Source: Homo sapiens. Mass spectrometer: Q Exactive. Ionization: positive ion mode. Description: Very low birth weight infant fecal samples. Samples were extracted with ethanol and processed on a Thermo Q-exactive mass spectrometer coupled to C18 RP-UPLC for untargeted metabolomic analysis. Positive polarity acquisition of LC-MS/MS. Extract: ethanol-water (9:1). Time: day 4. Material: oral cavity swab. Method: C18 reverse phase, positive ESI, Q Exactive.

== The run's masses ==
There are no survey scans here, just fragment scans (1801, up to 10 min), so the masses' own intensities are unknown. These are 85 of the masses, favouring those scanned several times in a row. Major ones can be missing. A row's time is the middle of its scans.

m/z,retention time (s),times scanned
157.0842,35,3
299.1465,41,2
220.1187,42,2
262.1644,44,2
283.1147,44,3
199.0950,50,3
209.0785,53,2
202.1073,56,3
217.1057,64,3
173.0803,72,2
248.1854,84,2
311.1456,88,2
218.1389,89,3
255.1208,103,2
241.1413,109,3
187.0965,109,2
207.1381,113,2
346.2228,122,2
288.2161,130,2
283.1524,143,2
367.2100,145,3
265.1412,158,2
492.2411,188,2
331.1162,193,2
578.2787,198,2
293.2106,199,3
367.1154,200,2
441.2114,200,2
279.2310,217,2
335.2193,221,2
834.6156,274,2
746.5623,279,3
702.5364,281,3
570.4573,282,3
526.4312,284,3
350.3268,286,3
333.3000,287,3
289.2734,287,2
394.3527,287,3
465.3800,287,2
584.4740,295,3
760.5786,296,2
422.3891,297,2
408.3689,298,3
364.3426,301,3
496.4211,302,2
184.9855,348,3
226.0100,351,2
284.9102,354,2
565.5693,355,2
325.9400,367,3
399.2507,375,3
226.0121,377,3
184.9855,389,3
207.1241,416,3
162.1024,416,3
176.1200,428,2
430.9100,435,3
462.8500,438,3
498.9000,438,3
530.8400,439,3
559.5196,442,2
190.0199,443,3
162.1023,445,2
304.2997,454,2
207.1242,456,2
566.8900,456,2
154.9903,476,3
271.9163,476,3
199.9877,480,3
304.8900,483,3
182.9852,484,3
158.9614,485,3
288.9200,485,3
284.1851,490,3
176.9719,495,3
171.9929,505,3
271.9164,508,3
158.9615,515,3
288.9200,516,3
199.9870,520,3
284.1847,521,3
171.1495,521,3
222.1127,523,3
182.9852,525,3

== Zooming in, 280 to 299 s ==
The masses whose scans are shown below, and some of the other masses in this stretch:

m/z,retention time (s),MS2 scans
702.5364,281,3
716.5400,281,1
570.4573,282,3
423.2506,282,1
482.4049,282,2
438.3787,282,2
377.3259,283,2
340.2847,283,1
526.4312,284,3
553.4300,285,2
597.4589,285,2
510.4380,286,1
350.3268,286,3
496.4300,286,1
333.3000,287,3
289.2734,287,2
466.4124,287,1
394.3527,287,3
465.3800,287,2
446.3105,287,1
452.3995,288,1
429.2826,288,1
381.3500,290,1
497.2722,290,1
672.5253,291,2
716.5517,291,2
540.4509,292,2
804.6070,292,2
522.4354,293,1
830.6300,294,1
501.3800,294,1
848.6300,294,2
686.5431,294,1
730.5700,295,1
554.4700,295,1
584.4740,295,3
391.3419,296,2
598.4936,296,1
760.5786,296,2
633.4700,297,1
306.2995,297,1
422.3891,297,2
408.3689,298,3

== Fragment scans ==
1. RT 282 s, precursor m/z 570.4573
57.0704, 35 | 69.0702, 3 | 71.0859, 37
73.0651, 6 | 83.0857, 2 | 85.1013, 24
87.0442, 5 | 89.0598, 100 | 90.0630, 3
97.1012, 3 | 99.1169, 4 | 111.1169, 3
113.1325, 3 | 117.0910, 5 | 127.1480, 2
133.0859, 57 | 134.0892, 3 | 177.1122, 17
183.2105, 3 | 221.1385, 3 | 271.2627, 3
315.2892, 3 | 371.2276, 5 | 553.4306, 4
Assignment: Tentatively CCCCCCCCCCCCCOCCOCCOCCOCCOCCOCCOCCOCCO or a related isomer (C29H60O9, [M+NH4]+).
Assigned peaks:
57.0704 C4H9+
71.0859 C5H11+
73.0651 C4H9O+
85.1013 C6H13+
87.0442 C4H7O2+
89.0598 C4H9O2+
99.1169 C7H15+
117.0910 C6H13O2+
133.0859 C6H13O3+
177.1122 C8H17O4+
371.2276 C16H35O9+
Chance of each structure for C29H60O9 [M+NH4]+:
CCCCCCCCCCCCCOCCOCCOCCOCCOCCOCCOCCOCCO, p=0.41
CC(C)CCCCCCCCCCOCCOCCOCCOCCOCCOCCOCCOCCO, p=0.10
none of these, p=0.49

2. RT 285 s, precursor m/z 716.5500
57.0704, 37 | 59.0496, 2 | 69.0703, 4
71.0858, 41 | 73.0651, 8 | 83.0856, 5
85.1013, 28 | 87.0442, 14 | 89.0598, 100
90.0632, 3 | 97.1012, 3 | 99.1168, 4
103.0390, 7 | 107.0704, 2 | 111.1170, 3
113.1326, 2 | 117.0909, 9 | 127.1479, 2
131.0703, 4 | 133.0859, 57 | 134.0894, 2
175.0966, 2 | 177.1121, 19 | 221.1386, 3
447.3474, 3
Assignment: Tentatively CCCCCCCCCCCCCCOCCOCCOCCOCCOCCOCCOCCOCCOCCOCCOCCO or a related isomer (C36H74O12, [M+NH4]+).
Assigned peaks:
57.0704 C4H9+
71.0858 C5H11+
73.0651 C4H9O+
83.0856 C6H11+
85.1013 C6H13+
87.0442 C4H7O2+
89.0598 C4H9O2+
99.1168 C7H15+
103.0390 C4H7O3+
117.0909 C6H13O2+
131.0703 C6H11O3+
133.0859 C6H13O3+
177.1121 C8H17O4+

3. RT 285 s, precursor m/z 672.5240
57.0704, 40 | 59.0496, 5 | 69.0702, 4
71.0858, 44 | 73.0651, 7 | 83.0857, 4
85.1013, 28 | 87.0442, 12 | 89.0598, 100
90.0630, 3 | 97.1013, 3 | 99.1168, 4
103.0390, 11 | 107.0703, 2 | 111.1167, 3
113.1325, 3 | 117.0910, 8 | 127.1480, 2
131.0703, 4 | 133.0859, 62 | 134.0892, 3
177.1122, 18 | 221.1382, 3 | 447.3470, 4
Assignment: Tentatively CCCCCCCCCCCCCCOCCOCCOCCOCCOCCOCCOCCOCCOCCOCCO or a related isomer (C34H70O11, [M+NH4]+). Class: Organooxygen compounds.
Assigned peaks:
57.0704 C4H9+
59.0496 C3H7O+
69.0702 C5H9+
71.0858 C5H11+
73.0651 C4H9O+
83.0857 C6H11+
85.1013 C6H13+
87.0442 C4H7O2+
89.0598 C4H9O2+
99.1168 C7H15+
103.0390 C4H7O3+
117.0910 C6H13O2+
131.0703 C6H11O3+
133.0859 C6H13O3+
177.1122 C8H17O4+

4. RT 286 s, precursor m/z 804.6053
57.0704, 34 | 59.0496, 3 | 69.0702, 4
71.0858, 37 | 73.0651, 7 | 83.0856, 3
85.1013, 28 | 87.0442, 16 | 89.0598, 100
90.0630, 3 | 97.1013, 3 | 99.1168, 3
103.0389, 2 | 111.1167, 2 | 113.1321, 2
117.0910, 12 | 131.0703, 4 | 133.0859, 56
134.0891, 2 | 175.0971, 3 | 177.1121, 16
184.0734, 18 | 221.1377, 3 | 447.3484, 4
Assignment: Tentatively CCCCCCCCCCCCCCOCCOCCOCCOCCOCCOCCOCCOCCOCCOCCOCCOCCOCCO or a related isomer (C40H82O14, [M+NH4]+).
Assigned peaks:
57.0704 C4H9+
71.0858 C5H11+
73.0651 C4H9O+
85.1013 C6H13+
87.0442 C4H7O2+
89.0598 C4H9O2+
117.0910 C6H13O2+
133.0859 C6H13O3+
177.1121 C8H17O4+

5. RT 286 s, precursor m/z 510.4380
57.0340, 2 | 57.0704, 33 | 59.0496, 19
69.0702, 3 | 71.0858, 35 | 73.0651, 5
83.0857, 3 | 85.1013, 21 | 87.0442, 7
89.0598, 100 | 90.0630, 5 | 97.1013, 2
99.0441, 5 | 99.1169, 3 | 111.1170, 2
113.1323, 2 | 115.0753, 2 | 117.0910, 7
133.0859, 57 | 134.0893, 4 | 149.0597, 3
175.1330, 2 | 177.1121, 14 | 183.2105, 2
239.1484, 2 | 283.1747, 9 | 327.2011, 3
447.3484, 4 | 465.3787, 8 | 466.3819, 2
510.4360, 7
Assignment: Tentatively CCCCCCCCCCCCCCCOCCOCCOCCOCCOCCOCCO or a related isomer (C27H56O7, [M+NH4]+). Class: Organooxygen compounds.
Assigned peaks:
57.0704 C4H9+
59.0496 C3H7O+
71.0858 C5H11+
73.0651 C4H9O+
85.1013 C6H13+
87.0442 C4H7O2+
99.0441 C5H7O2+
117.0910 C6H13O2+
283.1747 C12H27O7+
465.3787 C25H53O7+ (C2H7N lost)
510.4360 C27H60NO7+ precursor

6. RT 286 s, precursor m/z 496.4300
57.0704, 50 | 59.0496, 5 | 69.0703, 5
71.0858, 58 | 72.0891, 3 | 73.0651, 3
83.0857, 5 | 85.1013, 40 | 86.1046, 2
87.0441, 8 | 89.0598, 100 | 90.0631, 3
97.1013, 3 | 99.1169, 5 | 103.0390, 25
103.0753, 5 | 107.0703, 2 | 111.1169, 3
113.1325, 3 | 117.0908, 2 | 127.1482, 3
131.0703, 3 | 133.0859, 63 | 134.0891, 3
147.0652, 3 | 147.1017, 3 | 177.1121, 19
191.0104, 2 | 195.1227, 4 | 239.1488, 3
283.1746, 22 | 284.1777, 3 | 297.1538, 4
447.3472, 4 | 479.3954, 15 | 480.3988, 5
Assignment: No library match. Formula: undetermined. Fragments with one fitting formula: 133.0859 C6H13O3+, 103.0390 C4H7O3+, 89.0598 C4H9O2+, 87.0441 C4H7O2+, 85.1013 C6H13+, 83.0857 C6H11+, 71.0858 C5H11+, 57.0704 C4H9+. Possible markers: 133.0859 (polyethylene glycol unit), 89.0598 (polyethylene glycol unit).

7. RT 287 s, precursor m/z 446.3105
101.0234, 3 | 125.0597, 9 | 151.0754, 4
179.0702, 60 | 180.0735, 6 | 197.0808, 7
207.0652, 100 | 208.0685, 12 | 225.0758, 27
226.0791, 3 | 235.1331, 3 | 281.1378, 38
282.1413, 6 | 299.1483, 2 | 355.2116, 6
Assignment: Likely formula C23H40O7 ([M+NH4]+, ion C23H44NO7+).
Assigned peaks:
125.0597 C7H9O2+
179.0702 C10H11O3+
197.0808 C10H13O4+
207.0652 C11H11O4+
225.0758 C11H13O5+

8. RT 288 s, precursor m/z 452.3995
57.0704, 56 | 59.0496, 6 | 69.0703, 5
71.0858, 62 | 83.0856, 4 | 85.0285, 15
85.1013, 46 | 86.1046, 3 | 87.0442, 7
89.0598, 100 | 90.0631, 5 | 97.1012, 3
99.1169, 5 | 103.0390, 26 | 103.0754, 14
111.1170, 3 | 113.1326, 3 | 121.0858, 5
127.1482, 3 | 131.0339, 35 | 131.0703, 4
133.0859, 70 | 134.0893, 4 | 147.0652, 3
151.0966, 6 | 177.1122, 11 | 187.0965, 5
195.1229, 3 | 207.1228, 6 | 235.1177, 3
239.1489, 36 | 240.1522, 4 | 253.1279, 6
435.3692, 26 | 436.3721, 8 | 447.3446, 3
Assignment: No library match. Formula: undetermined. Fragments with one fitting formula: 133.0859 C6H13O3+, 121.0858 C5H13O3+, 103.0754 C5H11O2+, 103.0390 C4H7O3+, 99.1169 C7H15+, 89.0598 C4H9O2+, 87.0442 C4H7O2+, 85.1013 C6H13+, 85.0285 C4H5O2+, 71.0858 C5H11+, 59.0496 C3H7O+, 57.0704 C4H9+. Possible markers: 133.0859 (polyethylene glycol unit), 89.0598 (polyethylene glycol unit).

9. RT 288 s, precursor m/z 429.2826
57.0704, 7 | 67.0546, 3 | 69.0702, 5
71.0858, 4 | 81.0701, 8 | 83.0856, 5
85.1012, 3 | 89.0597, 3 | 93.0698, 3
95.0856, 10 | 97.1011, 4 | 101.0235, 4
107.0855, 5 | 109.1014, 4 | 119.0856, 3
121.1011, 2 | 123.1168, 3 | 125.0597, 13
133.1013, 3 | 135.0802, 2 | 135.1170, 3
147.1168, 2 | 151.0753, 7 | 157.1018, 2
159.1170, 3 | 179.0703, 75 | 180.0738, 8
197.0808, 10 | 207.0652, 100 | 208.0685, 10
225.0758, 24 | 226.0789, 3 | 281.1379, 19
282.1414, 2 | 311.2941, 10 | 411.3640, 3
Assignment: Elutes with scan 7, and the two masses fit one molecule, C23H40O7, as [M+NH4]+ there and [M+H]+ here. So this ion is probably C23H41O7+.
Assigned peaks:
57.0704 C4H9+
69.0702 C5H9+
71.0858 C5H11+
81.0701 C6H9+
83.0856 C6H11+
95.0856 C7H11+
97.1011 C7H13+
101.0235 C4H5O3+
107.0855 C8H11+
109.1014 C8H13+
125.0597 C7H9O2+
151.0753 C9H11O2+
179.0703 C10H11O3+
197.0808 C10H13O4+
207.0652 C11H11O4+
225.0758 C11H13O5+
311.2941 C20H39O2+

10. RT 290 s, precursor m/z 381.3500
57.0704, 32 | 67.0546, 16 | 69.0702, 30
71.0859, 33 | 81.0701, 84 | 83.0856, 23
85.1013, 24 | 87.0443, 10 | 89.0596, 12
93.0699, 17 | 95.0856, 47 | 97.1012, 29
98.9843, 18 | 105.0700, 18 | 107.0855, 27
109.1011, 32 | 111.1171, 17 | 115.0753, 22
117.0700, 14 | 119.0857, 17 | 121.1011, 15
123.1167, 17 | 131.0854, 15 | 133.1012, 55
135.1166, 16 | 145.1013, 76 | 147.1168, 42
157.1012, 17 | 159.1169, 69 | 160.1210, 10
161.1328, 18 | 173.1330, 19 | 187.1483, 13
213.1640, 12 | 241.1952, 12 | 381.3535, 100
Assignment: Likely formula C28H48O2 ([M+H-2H2O]+, ion C28H45+). Class: Steroids and steroid derivatives.
Assigned peaks:
57.0704 C4H9+
67.0546 C5H7+
69.0702 C5H9+
71.0859 C5H11+
81.0701 C6H9+
83.0856 C6H11+
85.1013 C6H13+
93.0699 C7H9+
95.0856 C7H11+
97.1012 C7H13+
105.0700 C8H9+
107.0855 C8H11+
109.1011 C8H13+
111.1171 C8H15+
117.0700 C9H9+
119.0857 C9H11+
121.1011 C9H13+
123.1167 C9H15+
131.0854 C10H11+
133.1012 C10H13+
135.1166 C10H15+
145.1013 C11H13+
147.1168 C11H15+
157.1012 C12H13+
159.1169 C12H15+
161.1328 C12H17+
173.1330 C13H17+
187.1483 C14H19+
213.1640 C16H21+
241.1952 C18H25+
381.3535 C28H45+ precursor
Chance of each structure for C28H48O2 [M+H-2H2O]+:
CC(C)C(C)CCC(C)C1CCC2C3C(O)C=C4CC(O)CCC4(C)C3CCC12C, p=0.10
none of these, p=0.90

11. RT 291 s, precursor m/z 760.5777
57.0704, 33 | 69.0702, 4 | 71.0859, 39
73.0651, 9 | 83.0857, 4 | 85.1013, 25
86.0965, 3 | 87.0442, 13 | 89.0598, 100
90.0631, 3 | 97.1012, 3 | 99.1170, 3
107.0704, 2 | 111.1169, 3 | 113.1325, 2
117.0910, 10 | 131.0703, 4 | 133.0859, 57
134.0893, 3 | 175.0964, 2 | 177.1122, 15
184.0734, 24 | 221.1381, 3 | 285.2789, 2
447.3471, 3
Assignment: Tentatively CCCCCCCCCCCCCCOCCOCCOCCOCCOCCOCCOCCOCCOCCOCCOCCOCCO or a related isomer (C38H78O13, [M+NH4]+). Class: Organooxygen compounds.
Assigned peaks:
57.0704 C4H9+
71.0859 C5H11+
73.0651 C4H9O+
85.1013 C6H13+
87.0442 C4H7O2+
89.0598 C4H9O2+
117.0910 C6H13O2+
133.0859 C6H13O3+
177.1122 C8H17O4+

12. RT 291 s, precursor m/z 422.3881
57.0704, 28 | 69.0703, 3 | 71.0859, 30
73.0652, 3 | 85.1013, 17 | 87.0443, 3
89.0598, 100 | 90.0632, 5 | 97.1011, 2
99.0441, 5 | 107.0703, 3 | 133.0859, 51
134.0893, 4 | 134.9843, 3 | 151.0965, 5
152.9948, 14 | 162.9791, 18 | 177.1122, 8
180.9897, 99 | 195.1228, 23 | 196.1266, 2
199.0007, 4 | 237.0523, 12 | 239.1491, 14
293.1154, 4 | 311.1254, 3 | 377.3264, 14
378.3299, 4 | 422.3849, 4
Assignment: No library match. Formula: undetermined. Fragments with one fitting formula: 133.0859 C6H13O3+, 99.0441 C5H7O2+, 89.0598 C4H9O2+, 85.1013 C6H13+, 71.0859 C5H11+, 57.0704 C4H9+. Possible markers: 133.0859 (polyethylene glycol unit), 89.0598 (polyethylene glycol unit).

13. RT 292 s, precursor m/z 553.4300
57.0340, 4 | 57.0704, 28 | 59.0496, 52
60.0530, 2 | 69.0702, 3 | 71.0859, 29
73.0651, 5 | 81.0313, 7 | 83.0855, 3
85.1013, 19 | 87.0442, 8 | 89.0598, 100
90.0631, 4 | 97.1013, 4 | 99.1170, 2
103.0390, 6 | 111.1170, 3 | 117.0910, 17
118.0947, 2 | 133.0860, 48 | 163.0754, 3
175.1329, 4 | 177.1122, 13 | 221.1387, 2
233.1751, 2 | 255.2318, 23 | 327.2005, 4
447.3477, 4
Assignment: Elutes with scan 1, and the two masses fit one molecule, C29H60O9, as [M+NH4]+ there and [M+H]+ here. So this ion is probably C29H61O9+.
Assigned peaks:
57.0340 C3H5O+
57.0704 C4H9+
59.0496 C3H7O+
71.0859 C5H11+
73.0651 C4H9O+
85.1013 C6H13+
87.0442 C4H7O2+
89.0598 C4H9O2+
97.1013 C7H13+
103.0390 C4H7O3+
117.0910 C6H13O2+
133.0860 C6H13O3+
175.1329 C9H19O3+
177.1122 C8H17O4+
255.2318 C16H31O2+
327.2005 C14H31O8+
Chance of each structure for C29H60O9 [M+H]+:
CCCCCCCCCCCCCOCCOCCOCCOCCOCCOCCOCCOCCO, p=0.08
CCCCCCCCCCCCOCC(C)OCCOCCOCCOCCOCCOCCOCCO, p=0.06
none of these, p=0.86

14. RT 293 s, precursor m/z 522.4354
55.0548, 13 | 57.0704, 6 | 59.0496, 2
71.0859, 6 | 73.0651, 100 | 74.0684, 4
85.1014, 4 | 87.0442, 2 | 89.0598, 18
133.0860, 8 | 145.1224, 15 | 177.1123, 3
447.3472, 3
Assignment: Best ion formula, uncertain: C28H60NO7+. This ion alone may not settle the call.
Assigned peaks:
55.0548 C4H7+
57.0704 C4H9+
71.0859 C5H11+
73.0651 C4H9O+
85.1014 C6H13+
145.1224 C8H17O2+

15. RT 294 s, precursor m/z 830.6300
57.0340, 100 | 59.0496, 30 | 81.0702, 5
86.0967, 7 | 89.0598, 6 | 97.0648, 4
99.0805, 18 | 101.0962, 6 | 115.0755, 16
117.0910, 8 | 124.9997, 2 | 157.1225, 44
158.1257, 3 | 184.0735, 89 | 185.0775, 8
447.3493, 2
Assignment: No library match. Formula: undetermined. Fragments with one fitting formula: 157.1225 C9H17O2+, 117.0910 C6H13O2+, 115.0755 C6H11O2+, 101.0962 C6H13O+, 99.0805 C6H11O+, 89.0598 C4H9O2+, 86.0967 C5H12N+, 59.0496 C3H7O+, 57.0340 C3H5O+.

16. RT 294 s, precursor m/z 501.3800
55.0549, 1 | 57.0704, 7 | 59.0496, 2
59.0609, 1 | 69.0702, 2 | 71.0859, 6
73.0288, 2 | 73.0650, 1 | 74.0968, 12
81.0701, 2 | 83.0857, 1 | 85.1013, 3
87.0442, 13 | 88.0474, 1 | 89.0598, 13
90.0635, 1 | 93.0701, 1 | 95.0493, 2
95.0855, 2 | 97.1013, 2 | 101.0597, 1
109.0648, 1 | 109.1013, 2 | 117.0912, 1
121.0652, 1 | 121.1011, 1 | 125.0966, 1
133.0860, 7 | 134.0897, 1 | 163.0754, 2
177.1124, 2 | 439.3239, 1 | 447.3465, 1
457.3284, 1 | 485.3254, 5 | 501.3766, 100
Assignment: Best ion formula, uncertain: C28H53O7+. This scan alone may not settle the call.
Assigned peaks:
55.0549 C4H7+
57.0704 C4H9+
59.0496 C3H7O+
69.0702 C5H9+
71.0859 C5H11+
73.0288 C3H5O2+
73.0650 C4H9O+
81.0701 C6H9+
83.0857 C6H11+
85.1013 C6H13+
87.0442 C4H7O2+
93.0701 C7H9+
95.0493 C6H7O+
95.0855 C7H11+
97.1013 C7H13+
101.0597 C5H9O2+
109.0648 C7H9O+
109.1013 C8H13+
117.0912 C6H13O2+
121.0652 C8H9O+
121.1011 C9H13+
125.0966 C8H13O+
163.0754 C10H11O2+
447.3465 C28H47O4+ (3 H2O lost)
501.3766 C28H53O7+ precursor

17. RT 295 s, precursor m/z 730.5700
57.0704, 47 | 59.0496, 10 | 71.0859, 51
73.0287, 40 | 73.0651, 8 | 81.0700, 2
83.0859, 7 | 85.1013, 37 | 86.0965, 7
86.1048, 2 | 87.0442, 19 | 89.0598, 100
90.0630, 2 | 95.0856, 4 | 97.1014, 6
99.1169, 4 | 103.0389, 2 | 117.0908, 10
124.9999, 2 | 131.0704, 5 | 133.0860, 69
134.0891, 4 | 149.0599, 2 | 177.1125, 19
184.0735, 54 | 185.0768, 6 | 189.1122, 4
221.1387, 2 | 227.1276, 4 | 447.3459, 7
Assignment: The ion is best explained as C41H81NO7P+.
Assigned peaks:
57.0704 C4H9+
59.0496 C3H7O+
71.0859 C5H11+
73.0287 C3H5O2+
73.0651 C4H9O+
83.0859 C6H11+
85.1013 C6H13+
86.0965 C5H12N+
87.0442 C4H7O2+
97.1014 C7H13+
99.1169 C7H15+
117.0908 C6H13O2+
131.0704 C6H11O3+
184.0735 C5H15NO4P+
227.1276 C12H19O4+

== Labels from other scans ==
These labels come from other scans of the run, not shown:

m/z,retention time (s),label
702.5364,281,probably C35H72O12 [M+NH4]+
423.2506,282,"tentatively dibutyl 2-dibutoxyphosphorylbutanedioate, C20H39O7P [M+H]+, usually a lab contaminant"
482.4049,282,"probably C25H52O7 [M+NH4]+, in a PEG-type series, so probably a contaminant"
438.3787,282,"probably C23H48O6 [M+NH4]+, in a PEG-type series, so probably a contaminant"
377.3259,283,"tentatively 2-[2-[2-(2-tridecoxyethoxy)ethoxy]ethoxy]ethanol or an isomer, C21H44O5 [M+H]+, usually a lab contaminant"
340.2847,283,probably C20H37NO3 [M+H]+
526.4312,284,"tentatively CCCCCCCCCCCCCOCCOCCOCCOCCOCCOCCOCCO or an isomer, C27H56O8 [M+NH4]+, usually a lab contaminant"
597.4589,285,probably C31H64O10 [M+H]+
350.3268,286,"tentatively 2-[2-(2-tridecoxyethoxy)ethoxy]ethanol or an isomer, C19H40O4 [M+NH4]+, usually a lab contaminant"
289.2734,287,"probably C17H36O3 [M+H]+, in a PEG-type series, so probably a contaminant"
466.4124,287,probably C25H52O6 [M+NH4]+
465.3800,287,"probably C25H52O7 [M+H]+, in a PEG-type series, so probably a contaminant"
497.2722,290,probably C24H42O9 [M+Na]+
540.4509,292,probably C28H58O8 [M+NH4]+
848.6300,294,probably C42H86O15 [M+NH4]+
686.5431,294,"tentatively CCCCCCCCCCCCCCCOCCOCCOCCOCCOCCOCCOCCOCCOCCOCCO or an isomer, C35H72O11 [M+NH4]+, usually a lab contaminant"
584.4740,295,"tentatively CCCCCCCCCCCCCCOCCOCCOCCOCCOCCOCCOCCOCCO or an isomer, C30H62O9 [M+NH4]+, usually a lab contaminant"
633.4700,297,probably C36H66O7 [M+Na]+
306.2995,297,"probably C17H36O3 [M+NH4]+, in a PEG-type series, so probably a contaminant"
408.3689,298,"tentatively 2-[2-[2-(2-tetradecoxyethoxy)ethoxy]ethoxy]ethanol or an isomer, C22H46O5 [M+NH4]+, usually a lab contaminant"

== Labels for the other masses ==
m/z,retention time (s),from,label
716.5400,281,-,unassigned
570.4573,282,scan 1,"tentatively CCCCCCCCCCCCCOCCOCCOCCOCCOCCOCCOCCOCCO or an isomer, C29H60O9 [M+NH4]+, usually a lab contaminant"
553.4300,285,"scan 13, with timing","probably [M+H]+ of the molecule that gives 570.4573 (tentatively CCCCCCCCCCCCCOCCOCCOCCOCCOCCOCCOCCOCCO or an isomer), usually a lab contaminant"
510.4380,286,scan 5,"tentatively CCCCCCCCCCCCCCCOCCOCCOCCOCCOCCOCCO or an isomer, C27H56O7 [M+NH4]+, usually a lab contaminant"
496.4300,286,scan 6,unassigned
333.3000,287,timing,"probably [M+H]+ of the molecule that gives 350.3268 (tentatively 2-[2-(2-tridecoxyethoxy)ethoxy]ethanol or an isomer), usually a lab contaminant"
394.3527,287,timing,"probably [M+NH4]+ of the molecule that gives 377.3259 (C21H44O5), usually a lab contaminant"
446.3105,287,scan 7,probably C23H40O7 [M+NH4]+
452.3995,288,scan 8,unassigned
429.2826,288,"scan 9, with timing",probably [M+H]+ of the molecule that gives 446.3105 (C23H40O7)
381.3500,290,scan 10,probably C28H48O2 [M+H-2H2O]+
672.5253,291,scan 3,"tentatively CCCCCCCCCCCCCCOCCOCCOCCOCCOCCOCCOCCOCCOCCOCCO or an isomer, C34H70O11 [M+NH4]+, usually a lab contaminant"
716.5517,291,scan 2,"tentatively CCCCCCCCCCCCCCOCCOCCOCCOCCOCCOCCOCCOCCOCCOCCOCCO or an isomer, C36H74O12 [M+NH4]+, usually a lab contaminant"
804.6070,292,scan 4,"tentatively CCCCCCCCCCCCCCOCCOCCOCCOCCOCCOCCOCCOCCOCCOCCOCCOCCOCCO or an isomer, C40H82O14 [M+NH4]+, usually a lab contaminant"
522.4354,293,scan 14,tentatively C28H60NO7+
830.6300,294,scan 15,unassigned
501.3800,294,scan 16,tentatively C28H53O7+
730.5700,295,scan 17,C41H81NO7P+
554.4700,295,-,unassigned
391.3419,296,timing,"probably [M+H]+ of the molecule that gives 408.3689 (C22H46O5), usually a lab contaminant"
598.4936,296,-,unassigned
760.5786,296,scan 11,"tentatively CCCCCCCCCCCCCCOCCOCCOCCOCCOCCOCCOCCOCCOCCOCCOCCOCCO or an isomer, C38H78O13 [M+NH4]+, usually a lab contaminant"
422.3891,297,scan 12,unassigned

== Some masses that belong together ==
- At 282 s, 2 masses probably come from one molecule, tentatively CCCCCCCCCCCCCOCCOCCOCCOCCOCCOCCOCCOCCO or an isomer (C29H60O9), usually a lab contaminant: 570.4573 [M+NH4]+ and 553.4300 [M+H]+.
- At 283 s, 2 masses probably come from one molecule, tentatively 2-[2-[2-(2-tridecoxyethoxy)ethoxy]ethoxy]ethanol or an isomer (C21H44O5), usually a lab contaminant: 377.3259 [M+H]+ and 394.3527 [M+NH4]+.
- At 286 s, 2 masses probably come from one molecule, tentatively 2-[2-(2-tridecoxyethoxy)ethoxy]ethanol or an isomer (C19H40O4), usually a lab contaminant: 350.3268 [M+NH4]+ and 333.3000 [M+H]+.
- At 287 s, 2 masses probably come from one molecule, C23H40O7: 446.3105 [M+NH4]+ and 429.2826 [M+H]+.
- At 298 s, 2 masses probably come from one molecule, tentatively 2-[2-[2-(2-tetradecoxyethoxy)ethoxy]ethoxy]ethanol or an isomer (C22H46O5), usually a lab contaminant: 408.3689 [M+NH4]+ and 391.3419 [M+H]+.